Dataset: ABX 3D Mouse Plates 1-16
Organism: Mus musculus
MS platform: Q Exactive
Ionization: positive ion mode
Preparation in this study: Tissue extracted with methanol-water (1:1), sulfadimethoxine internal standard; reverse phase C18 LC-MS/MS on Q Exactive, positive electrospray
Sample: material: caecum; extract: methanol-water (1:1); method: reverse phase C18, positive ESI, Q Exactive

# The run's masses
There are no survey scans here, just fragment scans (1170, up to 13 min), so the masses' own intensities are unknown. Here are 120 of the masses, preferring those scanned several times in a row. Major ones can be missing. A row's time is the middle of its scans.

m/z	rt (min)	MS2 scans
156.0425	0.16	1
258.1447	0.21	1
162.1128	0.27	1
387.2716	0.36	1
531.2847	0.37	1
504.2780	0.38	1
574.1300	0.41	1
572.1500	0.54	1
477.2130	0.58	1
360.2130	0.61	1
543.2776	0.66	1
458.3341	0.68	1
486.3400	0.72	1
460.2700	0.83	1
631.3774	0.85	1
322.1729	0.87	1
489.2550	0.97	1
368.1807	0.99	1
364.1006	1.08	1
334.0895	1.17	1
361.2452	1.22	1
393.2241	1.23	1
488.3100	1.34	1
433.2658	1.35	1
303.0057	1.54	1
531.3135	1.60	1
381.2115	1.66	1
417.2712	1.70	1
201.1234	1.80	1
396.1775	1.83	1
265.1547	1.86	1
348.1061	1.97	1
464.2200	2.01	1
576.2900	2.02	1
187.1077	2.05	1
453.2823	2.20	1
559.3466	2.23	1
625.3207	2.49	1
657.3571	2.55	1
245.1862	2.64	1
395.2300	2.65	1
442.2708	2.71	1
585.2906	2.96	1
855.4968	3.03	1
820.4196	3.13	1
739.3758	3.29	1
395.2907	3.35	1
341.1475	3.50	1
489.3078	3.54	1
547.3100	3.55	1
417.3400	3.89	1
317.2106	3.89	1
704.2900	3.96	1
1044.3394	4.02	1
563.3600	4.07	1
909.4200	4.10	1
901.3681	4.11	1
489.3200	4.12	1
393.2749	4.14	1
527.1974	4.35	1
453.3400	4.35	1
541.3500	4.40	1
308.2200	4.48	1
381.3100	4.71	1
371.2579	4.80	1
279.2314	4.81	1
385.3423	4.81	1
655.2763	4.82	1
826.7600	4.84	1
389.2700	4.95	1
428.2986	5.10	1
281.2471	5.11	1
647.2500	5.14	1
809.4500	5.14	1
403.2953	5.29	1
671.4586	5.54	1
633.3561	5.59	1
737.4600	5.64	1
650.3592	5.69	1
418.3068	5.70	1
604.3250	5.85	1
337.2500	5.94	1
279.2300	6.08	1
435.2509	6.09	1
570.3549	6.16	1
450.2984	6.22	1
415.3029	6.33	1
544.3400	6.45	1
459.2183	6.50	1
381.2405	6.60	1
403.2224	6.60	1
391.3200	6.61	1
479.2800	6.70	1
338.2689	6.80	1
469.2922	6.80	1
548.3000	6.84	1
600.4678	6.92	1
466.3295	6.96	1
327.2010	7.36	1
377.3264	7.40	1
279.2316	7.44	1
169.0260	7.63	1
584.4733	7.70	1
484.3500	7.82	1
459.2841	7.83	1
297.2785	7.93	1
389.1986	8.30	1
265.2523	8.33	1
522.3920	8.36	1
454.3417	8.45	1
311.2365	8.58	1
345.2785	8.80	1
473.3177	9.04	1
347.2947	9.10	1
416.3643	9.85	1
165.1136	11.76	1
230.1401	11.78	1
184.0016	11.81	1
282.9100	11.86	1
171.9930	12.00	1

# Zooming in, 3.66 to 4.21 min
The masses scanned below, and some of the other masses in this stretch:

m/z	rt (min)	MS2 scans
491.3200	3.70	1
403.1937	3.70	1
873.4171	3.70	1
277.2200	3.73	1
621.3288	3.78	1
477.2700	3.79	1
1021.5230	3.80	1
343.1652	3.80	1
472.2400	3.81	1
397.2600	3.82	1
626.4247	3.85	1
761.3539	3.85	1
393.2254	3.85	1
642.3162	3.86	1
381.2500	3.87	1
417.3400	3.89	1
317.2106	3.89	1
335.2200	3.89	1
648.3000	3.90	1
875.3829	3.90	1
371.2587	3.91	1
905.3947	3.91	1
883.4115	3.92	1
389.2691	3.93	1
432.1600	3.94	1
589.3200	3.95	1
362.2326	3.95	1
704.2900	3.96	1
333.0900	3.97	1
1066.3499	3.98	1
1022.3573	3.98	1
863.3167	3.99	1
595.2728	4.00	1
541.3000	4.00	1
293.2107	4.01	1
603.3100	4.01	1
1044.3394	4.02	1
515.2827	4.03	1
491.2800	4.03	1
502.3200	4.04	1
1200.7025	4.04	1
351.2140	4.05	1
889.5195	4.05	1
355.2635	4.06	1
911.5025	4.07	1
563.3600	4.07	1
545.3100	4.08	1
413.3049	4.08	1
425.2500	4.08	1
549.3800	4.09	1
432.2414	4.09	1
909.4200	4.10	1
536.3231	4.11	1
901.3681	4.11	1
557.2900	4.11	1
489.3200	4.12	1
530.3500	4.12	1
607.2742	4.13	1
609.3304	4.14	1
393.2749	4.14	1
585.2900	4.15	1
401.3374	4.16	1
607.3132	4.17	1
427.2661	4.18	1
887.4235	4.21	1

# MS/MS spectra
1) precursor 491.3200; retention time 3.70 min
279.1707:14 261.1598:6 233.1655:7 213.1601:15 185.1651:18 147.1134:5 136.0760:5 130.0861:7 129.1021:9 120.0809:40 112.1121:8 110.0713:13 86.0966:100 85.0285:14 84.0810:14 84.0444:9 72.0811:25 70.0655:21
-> Ion formula probably C26H43N4O5+. A better scan would help confirm this. Estimated probability 0.73.
Annotated peaks:
  70.0655: C4H8N+
  72.0811: C4H10N+
  84.0444: C4H6NO+
  84.0810: C5H10N+
  85.0285: C4H5O2+
  86.0966: C5H12N+
  110.0713: C5H8N3+
  112.1121: C7H14N+
  120.0809: C8H10N+
  130.0861: C6H12NO2+
  136.0760: C8H10NO+
  147.1134: C6H15N2O2+
  185.1651: C10H21N2O+
  213.1601: C11H21N2O2+
  233.1655: C14H21N2O+
  261.1598: C15H21N2O2+
  279.1707: C15H23N2O3+

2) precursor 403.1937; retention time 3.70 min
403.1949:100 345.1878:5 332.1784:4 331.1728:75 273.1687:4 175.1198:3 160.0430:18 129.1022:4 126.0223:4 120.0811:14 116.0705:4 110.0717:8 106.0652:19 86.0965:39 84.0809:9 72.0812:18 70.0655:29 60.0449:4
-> By mass alone: 120.0811 C8H10N+, 106.0652 C7H8N+, 86.0965 C5H12N+, 84.0809 C5H10N+, 72.0812 C4H10N+, 70.0655 C4H8N+. Commonly read as 120.0811 (phenylalanine immonium), 86.0965 (leucine or isoleucine immonium), 70.0655 (proline immonium), though other structures fit. No formula scored well. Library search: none.

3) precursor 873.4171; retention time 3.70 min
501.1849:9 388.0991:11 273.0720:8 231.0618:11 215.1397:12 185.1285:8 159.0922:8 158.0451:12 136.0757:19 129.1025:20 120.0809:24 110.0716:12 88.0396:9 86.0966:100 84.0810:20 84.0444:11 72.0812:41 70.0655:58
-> By mass alone: 159.0922 C10H11N2+, 120.0809 C8H10N+, 88.0396 C3H6NO2+, 86.0966 C5H12N+, 84.0810 C5H10N+, 84.0444 C4H6NO+, 72.0812 C4H10N+, 70.0655 C4H8N+. Commonly read as 120.0809 (phenylalanine immonium), 86.0966 (leucine or isoleucine immonium), 84.0810 (lysine or pipecolate immonium), though other structures fit. No formula scored well. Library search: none.

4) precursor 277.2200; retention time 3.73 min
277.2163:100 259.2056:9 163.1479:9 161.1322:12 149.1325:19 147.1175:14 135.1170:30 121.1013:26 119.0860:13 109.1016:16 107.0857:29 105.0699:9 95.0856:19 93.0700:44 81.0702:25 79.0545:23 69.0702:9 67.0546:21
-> By mass alone: 69.0702 C5H9+, 67.0546 C5H7+. Formula candidates: C15H33O2S+, score 0.12. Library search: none.

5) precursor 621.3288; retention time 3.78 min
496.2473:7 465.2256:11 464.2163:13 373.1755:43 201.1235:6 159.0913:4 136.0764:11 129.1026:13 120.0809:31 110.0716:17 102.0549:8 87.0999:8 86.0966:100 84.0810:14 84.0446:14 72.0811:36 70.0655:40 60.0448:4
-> By mass alone: 136.0764 C8H10NO+, 120.0809 C8H10N+, 102.0549 C4H8NO2+, 86.0966 C5H12N+, 84.0810 C5H10N+, 84.0446 C4H6NO+, 72.0811 C4H10N+, 70.0655 C4H8N+. Commonly read as 120.0809 (phenylalanine immonium), 86.0966 (leucine or isoleucine immonium), 70.0655 (proline immonium), though other structures fit. No formula scored well. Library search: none.

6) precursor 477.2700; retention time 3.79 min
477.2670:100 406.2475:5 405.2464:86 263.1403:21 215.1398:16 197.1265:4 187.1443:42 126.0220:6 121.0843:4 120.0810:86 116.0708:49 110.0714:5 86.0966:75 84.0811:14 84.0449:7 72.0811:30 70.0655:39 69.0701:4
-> By mass alone: 120.0810 C8H10N+, 116.0708 C5H10NO2+, 110.0714 C5H8N3+, 86.0966 C5H12N+, 84.0811 C5H10N+, 84.0449 C4H6NO+, 72.0811 C4H10N+, 70.0655 C4H8N+. Commonly read as 120.0810 (phenylalanine immonium), 86.0966 (leucine or isoleucine immonium), 84.0811 (lysine or pipecolate immonium), though other structures fit. No formula scored well. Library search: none.

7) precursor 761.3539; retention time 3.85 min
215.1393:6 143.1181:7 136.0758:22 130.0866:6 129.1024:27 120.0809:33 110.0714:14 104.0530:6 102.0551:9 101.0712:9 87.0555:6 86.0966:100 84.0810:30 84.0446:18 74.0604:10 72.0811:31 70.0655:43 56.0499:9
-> By mass alone: 143.1181 C7H15N2O+, 130.0866 C6H12NO2+, 120.0809 C8H10N+, 110.0714 C5H8N3+, 102.0551 C4H8NO2+, 101.0712 C4H9N2O+, 87.0555 C3H7N2O+, 86.0966 C5H12N+, 84.0810 C5H10N+, 84.0446 C4H6NO+, 74.0604 C3H8NO+, 72.0811 C4H10N+, 70.0655 C4H8N+, 56.0499 C3H6N+. Commonly read as 120.0809 (phenylalanine immonium), 86.0966 (leucine or isoleucine immonium), 84.0810 (lysine or pipecolate immonium), though other structures fit. No formula scored well. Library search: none.

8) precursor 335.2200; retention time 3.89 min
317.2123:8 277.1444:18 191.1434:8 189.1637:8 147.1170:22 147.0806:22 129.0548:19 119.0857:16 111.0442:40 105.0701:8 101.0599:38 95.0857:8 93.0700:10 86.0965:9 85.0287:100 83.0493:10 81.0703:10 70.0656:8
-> Ion formula probably C20H31O4+. A better scan would help confirm this. Estimated probability 0.76.
Structure candidates, most likely first:
  PGI2, CCCCCC(O)C=CC1C(O)CC2OC(=CCCCC(=O)O)CC21 as [M+H-H2O]+ (0.18)
  6-keto-PGF1a, CCCCCC(O)C=CC1C(O)CC(O)C1CC(=O)CCCCC(=O)O as [M+H-2H2O]+ (0.05)
  not listed (0.77)
Annotated peaks:
  81.0703: C6H9+
  83.0493: C5H7O+
  85.0287: C4H5O2+
  93.0700: C7H9+
  95.0857: C7H11+
  101.0599: C5H9O2+
  105.0701: C8H9+
  111.0442: C6H7O2+
  119.0857: C9H11+
  129.0548: C6H9O3+
  147.0806: C10H11O+ (C10H20O3 lost)
  147.1170: C11H15+ (C9H16O4 lost)
  189.1637: C14H21+ (C6H10O4 lost)
  191.1434: C13H19O+ (C7H12O3 lost)
  277.1444: C16H21O4+ (C4H10 lost)
  317.2123: C20H29O3+ (H2O lost)

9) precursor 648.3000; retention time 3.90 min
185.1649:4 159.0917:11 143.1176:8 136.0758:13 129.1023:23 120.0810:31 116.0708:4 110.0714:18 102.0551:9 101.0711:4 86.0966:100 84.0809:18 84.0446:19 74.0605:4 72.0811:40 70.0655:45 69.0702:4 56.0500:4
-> By mass alone: 159.0917 C10H11N2+, 136.0758 C8H10NO+, 120.0810 C8H10N+, 110.0714 C5H8N3+, 102.0551 C4H8NO2+, 86.0966 C5H12N+, 84.0809 C5H10N+, 84.0446 C4H6NO+, 72.0811 C4H10N+, 70.0655 C4H8N+. Commonly read as 120.0810 (phenylalanine immonium), 110.0714 (histidine immonium), 86.0966 (leucine or isoleucine immonium), though other structures fit. No formula scored well. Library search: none.

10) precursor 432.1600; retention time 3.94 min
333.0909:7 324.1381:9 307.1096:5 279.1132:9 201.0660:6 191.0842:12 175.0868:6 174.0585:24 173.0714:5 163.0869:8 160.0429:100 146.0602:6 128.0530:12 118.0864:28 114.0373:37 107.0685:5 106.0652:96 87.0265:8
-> By mass alone: 118.0864 C5H12NO2+, 106.0652 C7H8N+. Formula candidates: C21H26N3O5S+, score 0.13. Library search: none.

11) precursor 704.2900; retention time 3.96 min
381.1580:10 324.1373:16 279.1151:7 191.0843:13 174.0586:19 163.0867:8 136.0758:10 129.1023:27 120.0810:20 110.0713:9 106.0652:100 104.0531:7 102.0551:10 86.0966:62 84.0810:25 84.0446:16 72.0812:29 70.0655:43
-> Ion formula probably C35H42N7O7S+. A better scan would help confirm this. Estimated probability 0.71.
Annotated peaks:
  70.0655: C4H8N+
  72.0812: C4H10N+
  84.0446: C4H6NO+
  84.0810: C5H10N+
  86.0966: C5H12N+
  102.0551: C4H8NO2+
  104.0531: C4H10NS+
  106.0652: C7H8N+
  110.0713: C5H8N3+
  120.0810: C8H10N+
  136.0758: C8H10NO+
  163.0867: C9H11N2O+
  174.0586: C7H12NO2S+
  191.0843: C7H15N2O2S+

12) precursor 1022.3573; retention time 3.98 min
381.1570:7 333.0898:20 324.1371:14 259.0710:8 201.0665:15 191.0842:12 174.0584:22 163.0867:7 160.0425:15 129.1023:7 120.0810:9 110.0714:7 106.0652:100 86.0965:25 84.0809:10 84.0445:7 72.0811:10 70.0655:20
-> [M+H]+ of C47H59N9O11S3; a weak lead is CC1(C)SC(CNC(=O)C(NC(=O)C(NC(=O)C(NC(=O)C(NC(=O)C(N)c2ccccc2)C2NC(C(=O)O)C(C)(C)S2)c2ccccc2)C2NC(C(=O)O)C(C)(C)S2)c2ccccc2)NC1C(=O)O or something close to it. Estimated probability 0.54.
Annotated peaks:
  70.0655: C4H8N+
  72.0811: C4H10N+
  84.0445: C4H6NO+
  84.0809: C5H10N+
  86.0965: C5H12N+
  106.0652: C7H8N+
  110.0714: C5H8N3+
  120.0810: C8H10N+
  160.0425: C6H10NO2S+
  163.0867: C9H11N2O+
  174.0584: C7H12NO2S+
  191.0842: C7H15N2O2S+

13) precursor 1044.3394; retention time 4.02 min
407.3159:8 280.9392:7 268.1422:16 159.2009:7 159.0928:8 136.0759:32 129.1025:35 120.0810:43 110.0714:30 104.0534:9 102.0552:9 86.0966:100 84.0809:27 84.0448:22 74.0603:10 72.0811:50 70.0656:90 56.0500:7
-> Elutes with scan 12, and together they fit one molecule, C47H59N9O11S3, as [M+H]+ there and [M+Na]+ here. That would make the ion C47H59N9NaO11S3+.
Annotated peaks:
  56.0500: C3H6N+
  70.0656: C4H8N+
  72.0811: C4H10N+
  74.0603: C3H8NO+
  84.0448: C4H6NO+
  84.0809: C5H10N+
  86.0966: C5H12N+
  102.0552: C4H8NO2+
  104.0534: C4H10NS+
  110.0714: C5H8N3+
  120.0810: C8H10N+
  136.0759: C8H10NO+
  159.0928: C10H11N2+
  268.1422: C14H19N3NaO+

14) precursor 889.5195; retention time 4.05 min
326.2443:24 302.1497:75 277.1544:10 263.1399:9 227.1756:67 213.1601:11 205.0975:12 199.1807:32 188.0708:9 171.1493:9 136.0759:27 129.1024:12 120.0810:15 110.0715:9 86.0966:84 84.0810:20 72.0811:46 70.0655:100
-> [M+H]+ of C47H68N8O9; a weak lead is CC(C)CC(N)C(=O)NC(CC(C)C)C(=O)NC(C(=O)NC(C(=O)NC(Cc1ccc(O)cc1)C(=O)N1CCCC1C(=O)NC(Cc1c[nH]c2ccccc12)C(=O)O)C(C)C)C(C)C or something close to it. Estimated probability 0.63.
Annotated peaks:
  70.0655: C4H8N+
  72.0811: C4H10N+
  84.0810: C5H10N+
  86.0966: C5H12N+
  110.0715: C5H8N3+
  120.0810: C8H10N+
  136.0759: C8H10NO+
  171.1493: C9H19N2O+
  188.0708: C11H10NO2+
  199.1807: C11H23N2O+
  205.0975: C11H13N2O2+
  213.1601: C11H21N2O2+
  227.1756: C12H23N2O2+
  263.1399: C14H19N2O3+
  277.1544: C15H21N2O3+
  302.1497: C16H20N3O3+
  326.2443: C17H32N3O3+

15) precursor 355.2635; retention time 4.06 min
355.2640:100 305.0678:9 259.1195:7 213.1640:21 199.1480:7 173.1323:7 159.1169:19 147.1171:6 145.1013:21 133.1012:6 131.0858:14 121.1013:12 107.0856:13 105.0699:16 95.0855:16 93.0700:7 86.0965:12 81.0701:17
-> By mass alone: 173.1323 C13H17+, 159.1169 C12H15+, 147.1171 C11H15+, 145.1013 C11H13+, 133.1012 C10H13+, 131.0858 C10H11+, 121.1013 C9H13+, 107.0856 C8H11+, 105.0699 C8H9+, 95.0855 C7H11+, 93.0700 C7H9+, 86.0965 C5H12N+, 81.0701 C6H9+. Commonly read as 86.0965 (leucine or isoleucine immonium), though other structures fit. No formula scored well. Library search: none.

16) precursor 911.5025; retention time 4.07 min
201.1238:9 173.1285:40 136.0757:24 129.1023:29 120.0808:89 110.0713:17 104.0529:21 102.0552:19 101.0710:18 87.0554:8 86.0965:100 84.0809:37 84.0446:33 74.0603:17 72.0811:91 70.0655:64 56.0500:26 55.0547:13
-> Comes out with scan 14, and the two masses fit one molecule, C47H68N8O9, as [M+H]+ there and [M+Na]+ here. [M+Na]+ of C47H68N8O9; a weak lead is CC(C)CC(N)C(=O)NC(CC(C)C)C(=O)NC(C(=O)NC(C(=O)NC(Cc1ccc(O)cc1)C(=O)N1CCCC1C(=O)NC(Cc1c[nH]c2ccccc12)C(=O)O)C(C)C)C(C)C or something close to it. Another ion of the same compound would help confirm this. Estimated probability 0.53.
Annotated peaks:
  55.0547: C4H7+
  56.0500: C3H6N+
  70.0655: C4H8N+
  72.0811: C4H10N+
  74.0603: C3H8NO+
  84.0446: C4H6NO+
  84.0809: C5H10N+
  86.0965: C5H12N+
  87.0554: C3H7N2O+
  101.0710: C4H9N2O+
  102.0552: C4H8NO2+
  110.0713: C5H8N3+
  120.0808: C8H10N+
  136.0757: C8H10NO+
  173.1285: C8H17N2O2+
  201.1238: C9H17N2O3+

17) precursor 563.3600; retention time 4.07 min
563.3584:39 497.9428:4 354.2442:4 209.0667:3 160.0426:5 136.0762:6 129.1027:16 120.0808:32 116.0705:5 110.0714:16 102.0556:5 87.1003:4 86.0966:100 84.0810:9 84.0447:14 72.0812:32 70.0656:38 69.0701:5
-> By mass alone: 136.0762 C8H10NO+, 120.0808 C8H10N+, 116.0705 C5H10NO2+, 110.0714 C5H8N3+, 102.0556 C4H8NO2+, 86.0966 C5H12N+, 84.0810 C5H10N+, 84.0447 C4H6NO+, 72.0812 C4H10N+, 70.0656 C4H8N+. Commonly read as 120.0808 (phenylalanine immonium), 110.0714 (histidine immonium), 86.0966 (leucine or isoleucine immonium), though other structures fit. No formula scored well. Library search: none.

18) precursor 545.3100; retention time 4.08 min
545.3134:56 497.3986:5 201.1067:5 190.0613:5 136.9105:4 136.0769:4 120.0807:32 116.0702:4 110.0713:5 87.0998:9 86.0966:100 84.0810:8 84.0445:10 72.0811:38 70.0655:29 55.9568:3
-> By mass alone: 120.0807 C8H10N+, 110.0713 C5H8N3+, 86.0966 C5H12N+, 84.0810 C5H10N+, 84.0445 C4H6NO+, 72.0811 C4H10N+, 70.0655 C4H8N+. Commonly read as 120.0807 (phenylalanine immonium), 86.0966 (leucine or isoleucine immonium), 70.0655 (proline immonium), though other structures fit. No formula scored well. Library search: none.

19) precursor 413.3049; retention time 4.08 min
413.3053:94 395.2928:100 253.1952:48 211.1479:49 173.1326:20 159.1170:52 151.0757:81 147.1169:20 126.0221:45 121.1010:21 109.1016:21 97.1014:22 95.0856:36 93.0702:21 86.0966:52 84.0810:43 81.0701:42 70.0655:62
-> By mass alone: 173.1326 C13H17+, 159.1170 C12H15+, 147.1169 C11H15+, 121.1010 C9H13+, 109.1016 C8H13+, 97.1014 C7H13+, 95.0856 C7H11+, 93.0702 C7H9+, 86.0966 C5H12N+, 84.0810 C5H10N+, 81.0701 C6H9+, 70.0655 C4H8N+. Commonly read as 86.0966 (leucine or isoleucine immonium), 84.0810 (lysine or pipecolate immonium), 70.0655 (proline immonium), though other structures fit. Formula candidates: C21H42N4O2P+, score 0.20. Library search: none.

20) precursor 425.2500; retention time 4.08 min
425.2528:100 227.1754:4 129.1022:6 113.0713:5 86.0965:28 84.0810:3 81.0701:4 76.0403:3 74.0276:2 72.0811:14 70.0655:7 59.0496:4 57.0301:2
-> By mass alone: 113.0713 C5H9N2O+, 86.0965 C5H12N+, 84.0810 C5H10N+, 81.0701 C6H9+, 72.0811 C4H10N+, 70.0655 C4H8N+, 59.0496 C3H7O+. Commonly read as 86.0965 (leucine or isoleucine immonium), 70.0655 (proline immonium), though other structures fit. Formula candidates: C18H37N2O9+, score 0.41. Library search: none.

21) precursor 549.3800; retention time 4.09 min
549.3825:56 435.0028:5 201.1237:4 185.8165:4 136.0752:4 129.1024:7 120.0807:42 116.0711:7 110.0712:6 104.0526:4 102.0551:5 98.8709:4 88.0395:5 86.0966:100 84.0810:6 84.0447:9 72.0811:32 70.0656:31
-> By mass alone: 120.0807 C8H10N+, 116.0711 C5H10NO2+, 110.0712 C5H8N3+, 102.0551 C4H8NO2+, 88.0395 C3H6NO2+, 86.0966 C5H12N+, 84.0810 C5H10N+, 84.0447 C4H6NO+, 72.0811 C4H10N+, 70.0656 C4H8N+. Commonly read as 120.0807 (phenylalanine immonium), 86.0966 (leucine or isoleucine immonium), 70.0656 (proline immonium), though other structures fit. Formula candidates: C33H49N4O3+, score 0.09. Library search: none.

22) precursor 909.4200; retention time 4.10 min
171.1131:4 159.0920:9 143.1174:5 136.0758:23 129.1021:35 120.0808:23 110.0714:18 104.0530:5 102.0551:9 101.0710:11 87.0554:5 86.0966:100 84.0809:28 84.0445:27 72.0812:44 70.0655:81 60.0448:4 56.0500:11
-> Ion formula probably C38H62N8NaO16+. Another ion of the same compound would help confirm this. Estimated probability 0.53.
Annotated peaks:
  56.0500: C3H6N+
  70.0655: C4H8N+
  72.0812: C4H10N+
  84.0445: C4H6NO+
  84.0809: C5H10N+
  86.0966: C5H12N+
  87.0554: C3H7N2O+
  101.0710: C4H9N2O+
  102.0551: C4H8NO2+
  110.0714: C5H8N3+
  120.0808: C8H10N+
  136.0758: C8H10NO+
  143.1174: C7H15N2O+
  159.0920: C10H11N2+
  171.1131: C8H15N2O2+

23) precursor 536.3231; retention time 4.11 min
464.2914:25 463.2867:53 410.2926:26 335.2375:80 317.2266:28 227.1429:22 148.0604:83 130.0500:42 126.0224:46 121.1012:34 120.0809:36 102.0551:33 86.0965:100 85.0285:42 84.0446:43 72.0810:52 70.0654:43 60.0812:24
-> By mass alone: 130.0500 C5H8NO3+, 121.1012 C9H13+, 120.0809 C8H10N+, 102.0551 C4H8NO2+, 86.0965 C5H12N+, 85.0285 C4H5O2+, 84.0446 C4H6NO+, 72.0810 C4H10N+, 70.0654 C4H8N+, 60.0812 C3H10N+. Commonly read as 120.0809 (phenylalanine immonium), 86.0965 (leucine or isoleucine immonium), 85.0285 (the acylcarnitine marker), though other structures fit. No formula scored well. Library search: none.

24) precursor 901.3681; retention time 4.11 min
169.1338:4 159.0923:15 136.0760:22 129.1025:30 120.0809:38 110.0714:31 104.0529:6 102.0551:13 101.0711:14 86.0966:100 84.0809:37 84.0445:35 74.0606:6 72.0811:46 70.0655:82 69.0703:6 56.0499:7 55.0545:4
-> By mass alone: 159.0923 C10H11N2+, 136.0760 C8H10NO+, 120.0809 C8H10N+, 110.0714 C5H8N3+, 102.0551 C4H8NO2+, 101.0711 C4H9N2O+, 86.0966 C5H12N+, 84.0809 C5H10N+, 84.0445 C4H6NO+, 74.0606 C3H8NO+, 72.0811 C4H10N+, 70.0655 C4H8N+, 69.0703 C5H9+, 56.0499 C3H6N+. Commonly read as 136.0760 (tyrosine immonium), 120.0809 (phenylalanine immonium), 110.0714 (histidine immonium), though other structures fit. No formula scored well. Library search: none.

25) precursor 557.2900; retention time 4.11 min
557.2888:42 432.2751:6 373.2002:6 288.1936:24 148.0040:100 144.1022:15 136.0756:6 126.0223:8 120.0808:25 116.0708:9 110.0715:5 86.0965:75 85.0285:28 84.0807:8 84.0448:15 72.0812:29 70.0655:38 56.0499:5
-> By mass alone: 144.1022 C7H14NO2+, 120.0808 C8H10N+, 116.0708 C5H10NO2+, 110.0715 C5H8N3+, 86.0965 C5H12N+, 85.0285 C4H5O2+, 84.0807 C5H10N+, 84.0448 C4H6NO+, 72.0812 C4H10N+, 70.0655 C4H8N+, 56.0499 C3H6N+. Commonly read as 120.0808 (phenylalanine immonium), 86.0965 (leucine or isoleucine immonium), 70.0655 (proline immonium), though other structures fit. No formula scored well. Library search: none.

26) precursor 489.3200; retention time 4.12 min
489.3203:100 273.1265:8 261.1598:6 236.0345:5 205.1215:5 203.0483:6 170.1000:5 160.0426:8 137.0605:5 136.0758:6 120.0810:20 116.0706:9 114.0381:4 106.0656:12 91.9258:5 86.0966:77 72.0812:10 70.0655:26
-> By mass alone: 137.0605 C8H9O2+, 136.0758 C8H10NO+, 120.0810 C8H10N+, 116.0706 C5H10NO2+, 106.0656 C7H8N+, 86.0966 C5H12N+, 72.0812 C4H10N+, 70.0655 C4H8N+. Commonly read as 120.0810 (phenylalanine immonium), 86.0966 (leucine or isoleucine immonium), 70.0655 (proline immonium), though other structures fit. No formula scored well. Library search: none.

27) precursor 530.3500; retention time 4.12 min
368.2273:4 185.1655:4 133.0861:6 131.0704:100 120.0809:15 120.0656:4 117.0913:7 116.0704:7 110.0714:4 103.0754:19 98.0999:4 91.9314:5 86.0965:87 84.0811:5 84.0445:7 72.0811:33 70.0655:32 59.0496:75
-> By mass alone: 133.0861 C6H13O3+, 131.0704 C6H11O3+, 120.0809 C8H10N+, 117.0913 C6H13O2+, 116.0704 C5H10NO2+, 103.0754 C5H11O2+, 86.0965 C5H12N+, 84.0445 C4H6NO+, 72.0811 C4H10N+, 70.0655 C4H8N+, 59.0496 C3H7O+. Commonly read as 120.0809 (phenylalanine immonium), 86.0965 (leucine or isoleucine immonium), 70.0655 (proline immonium), though other structures fit. Formula candidates: C28H52NO6S+, score 0.33; C31H48NO6+, score 0.17. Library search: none.

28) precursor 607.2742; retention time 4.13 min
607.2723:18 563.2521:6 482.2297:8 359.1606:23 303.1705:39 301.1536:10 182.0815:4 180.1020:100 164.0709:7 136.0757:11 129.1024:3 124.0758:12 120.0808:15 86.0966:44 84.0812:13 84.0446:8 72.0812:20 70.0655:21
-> Likely formula C30H40N4O8 ([M+Na]+, ion C30H40N4NaO8+). Another ion of the same compound would help confirm this. Estimated probability 0.71.
Annotated peaks:
  70.0655: C4H8N+
  72.0812: C4H10N+
  84.0446: C4H6NO+
  84.0812: C5H10N+
  86.0966: C5H12N+
  120.0808: C8H10N+
  124.0758: C7H10NO+
  136.0757: C8H10NO+
  164.0709: C9H10NO2+
  180.1020: C10H14NO2+
  303.1705: C17H23N2O3+
  607.2723: C30H40N4NaO8+ precursor

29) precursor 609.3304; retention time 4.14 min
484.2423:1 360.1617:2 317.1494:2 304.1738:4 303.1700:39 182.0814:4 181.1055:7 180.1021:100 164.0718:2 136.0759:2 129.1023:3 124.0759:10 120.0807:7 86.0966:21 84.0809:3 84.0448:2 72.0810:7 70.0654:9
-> Ion formula probably C33H45N4O7+. Estimated probability 0.52.
Annotated peaks:
  70.0654: C4H8N+
  72.0810: C4H10N+
  86.0966: C5H12N+
  120.0807: C8H10N+
  124.0759: C7H10NO+
  180.1021: C10H14NO2+
  303.1700: C17H23N2O3+

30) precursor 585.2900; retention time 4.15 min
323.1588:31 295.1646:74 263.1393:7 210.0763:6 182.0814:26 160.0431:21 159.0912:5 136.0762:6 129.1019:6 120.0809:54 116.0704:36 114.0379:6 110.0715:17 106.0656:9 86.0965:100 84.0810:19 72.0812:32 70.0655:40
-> Appears at about the same time as scan 28, and the two masses fit one molecule, C30H40N4O8, as [M+Na]+ there and [M+H]+ here. That would make the ion C30H41N4O8+.
Annotated peaks:
  70.0655: C4H8N+
  72.0812: C4H10N+
  84.0810: C5H10N+
  86.0965: C5H12N+
  106.0656: C7H8N+
  110.0715: C5H8N3+
  116.0704: C5H10NO2+
  120.0809: C8H10N+
  136.0762: C8H10NO+
  159.0912: C10H11N2+
  182.0814: C9H12NO3+
  210.0763: C10H12NO4+
  263.1393: C14H19N2O3+
  295.1646: C15H23N2O4+

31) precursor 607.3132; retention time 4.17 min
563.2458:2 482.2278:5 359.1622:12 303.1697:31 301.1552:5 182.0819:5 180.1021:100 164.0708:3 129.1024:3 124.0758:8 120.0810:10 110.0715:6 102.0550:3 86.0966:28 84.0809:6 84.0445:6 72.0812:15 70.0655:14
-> Likely formula C33H42N4O7 ([M+H]+, ion C33H43N4O7+). A better scan would help confirm this. Estimated probability 0.82.
Annotated peaks:
  70.0655: C4H8N+
  72.0812: C4H10N+
  84.0445: C4H6NO+
  84.0809: C5H10N+
  86.0966: C5H12N+
  110.0715: C5H8N3+
  120.0810: C8H10N+
  124.0758: C7H10NO+
  180.1021: C10H14NO2+
  182.0819: C9H12NO3+
  301.1552: C17H21N2O3+
  303.1697: C17H23N2O3+
  359.1622: C19H23N2O5+
  482.2278: C26H32N3O6+ (C7H11NO lost)

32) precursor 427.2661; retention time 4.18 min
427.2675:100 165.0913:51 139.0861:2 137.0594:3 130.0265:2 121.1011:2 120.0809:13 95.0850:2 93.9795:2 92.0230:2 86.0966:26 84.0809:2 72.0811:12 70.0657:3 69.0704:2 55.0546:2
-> By mass alone: 120.0809 C8H10N+, 86.0966 C5H12N+, 72.0811 C4H10N+, 70.0657 C4H8N+. Commonly read as 120.0809 (phenylalanine immonium), 86.0966 (leucine or isoleucine immonium), though other structures fit. No formula scored well. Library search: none.

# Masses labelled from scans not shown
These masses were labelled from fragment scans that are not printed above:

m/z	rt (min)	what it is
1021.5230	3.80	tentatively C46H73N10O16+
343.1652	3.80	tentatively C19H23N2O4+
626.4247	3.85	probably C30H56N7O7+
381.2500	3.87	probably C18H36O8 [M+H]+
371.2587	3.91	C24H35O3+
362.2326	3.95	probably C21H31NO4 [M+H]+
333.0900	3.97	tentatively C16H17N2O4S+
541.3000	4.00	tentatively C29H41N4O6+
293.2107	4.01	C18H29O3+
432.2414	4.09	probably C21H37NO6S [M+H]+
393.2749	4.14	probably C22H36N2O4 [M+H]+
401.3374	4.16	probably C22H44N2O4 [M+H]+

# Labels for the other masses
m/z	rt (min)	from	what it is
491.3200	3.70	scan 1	tentatively C26H43N4O5+
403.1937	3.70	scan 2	unassigned
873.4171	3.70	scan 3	unassigned
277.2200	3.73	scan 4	unassigned
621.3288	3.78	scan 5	unassigned
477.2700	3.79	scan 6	unassigned
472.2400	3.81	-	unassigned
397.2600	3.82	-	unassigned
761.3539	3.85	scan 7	unassigned
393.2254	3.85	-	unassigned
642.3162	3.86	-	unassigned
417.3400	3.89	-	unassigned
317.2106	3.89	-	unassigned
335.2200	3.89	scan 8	tentatively C20H31O4+
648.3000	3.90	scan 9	unassigned
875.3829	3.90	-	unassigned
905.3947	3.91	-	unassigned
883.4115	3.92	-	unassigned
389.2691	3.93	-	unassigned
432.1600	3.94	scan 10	unassigned
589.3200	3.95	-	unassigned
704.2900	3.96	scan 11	tentatively C35H42N7O7S+
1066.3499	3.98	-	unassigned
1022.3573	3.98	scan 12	tentatively CC1(C)SC(CNC(=O)C(NC(=O)C(NC(=O)C(NC(=O)C(NC(=O)C(N)c2ccccc2)C2NC(C(=O)O)C(C)(C)S2)c2ccccc2)C2NC(C(=O)O)C(C)(C)S2)c2ccccc2)NC1C(=O)O or an isomer, C47H59N9O11S3 [M+H]+
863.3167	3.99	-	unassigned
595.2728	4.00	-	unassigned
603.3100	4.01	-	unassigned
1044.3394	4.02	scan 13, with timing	probably [M+Na]+ of the molecule that gives 1022.3573 (C47H59N9O11S3)
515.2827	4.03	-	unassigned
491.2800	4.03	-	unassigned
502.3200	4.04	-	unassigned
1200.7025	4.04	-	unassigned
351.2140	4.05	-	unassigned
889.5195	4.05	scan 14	tentatively CC(C)CC(N)C(=O)NC(CC(C)C)C(=O)NC(C(=O)NC(C(=O)NC(Cc1ccc(O)cc1)C(=O)N1CCCC1C(=O)NC(Cc1c[nH]c2ccccc12)C(=O)O)C(C)C)C(C)C or an isomer, C47H68N8O9 [M+H]+
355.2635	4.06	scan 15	unassigned
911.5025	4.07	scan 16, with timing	probably [M+Na]+ of the molecule that gives 889.5195 (C47H68N8O9)
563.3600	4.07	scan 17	unassigned
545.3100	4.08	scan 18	unassigned
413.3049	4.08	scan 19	unassigned
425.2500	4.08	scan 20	unassigned
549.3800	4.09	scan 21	unassigned
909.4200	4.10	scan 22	tentatively C38H62N8NaO16+
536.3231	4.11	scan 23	unassigned
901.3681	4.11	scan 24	unassigned
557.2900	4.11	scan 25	unassigned
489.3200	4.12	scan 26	unassigned
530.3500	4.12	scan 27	unassigned
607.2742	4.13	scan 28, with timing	probably [M+Na]+ of the molecule that gives 585.2900 (C30H40N4O8)
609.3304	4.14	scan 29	tentatively C33H45N4O7+
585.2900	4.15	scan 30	probably C30H40N4O8 [M+H]+
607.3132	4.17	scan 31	probably C33H42N4O7 [M+H]+
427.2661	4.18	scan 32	unassigned
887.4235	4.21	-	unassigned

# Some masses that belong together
- At 3.98 min, 2 masses probably come from one molecule, tentatively CC1(C)SC(CNC(=O)C(NC(=O)C(NC(=O)C(NC(=O)C(NC(=O)C(N)c2ccccc2)C2NC(C(=O)O)C(C)(C)S2)c2ccccc2)C2NC(C(=O)O)C(C)(C)S2)c2ccccc2)NC1C(=O)O or an isomer (C47H59N9O11S3): 1022.3573 [M+H]+ and 1044.3394 [M+Na]+.
- At 4.05 min, 2 masses probably come from one molecule, tentatively CC(C)CC(N)C(=O)NC(CC(C)C)C(=O)NC(C(=O)NC(C(=O)NC(Cc1ccc(O)cc1)C(=O)N1CCCC1C(=O)NC(Cc1c[nH]c2ccccc12)C(=O)O)C(C)C)C(C)C or an isomer (C47H68N8O9): 889.5195 [M+H]+ and 911.5025 [M+Na]+.
- At 4.15 min, 2 masses probably come from one molecule, C30H40N4O8: 585.2900 [M+H]+ and 607.2742 [M+Na]+.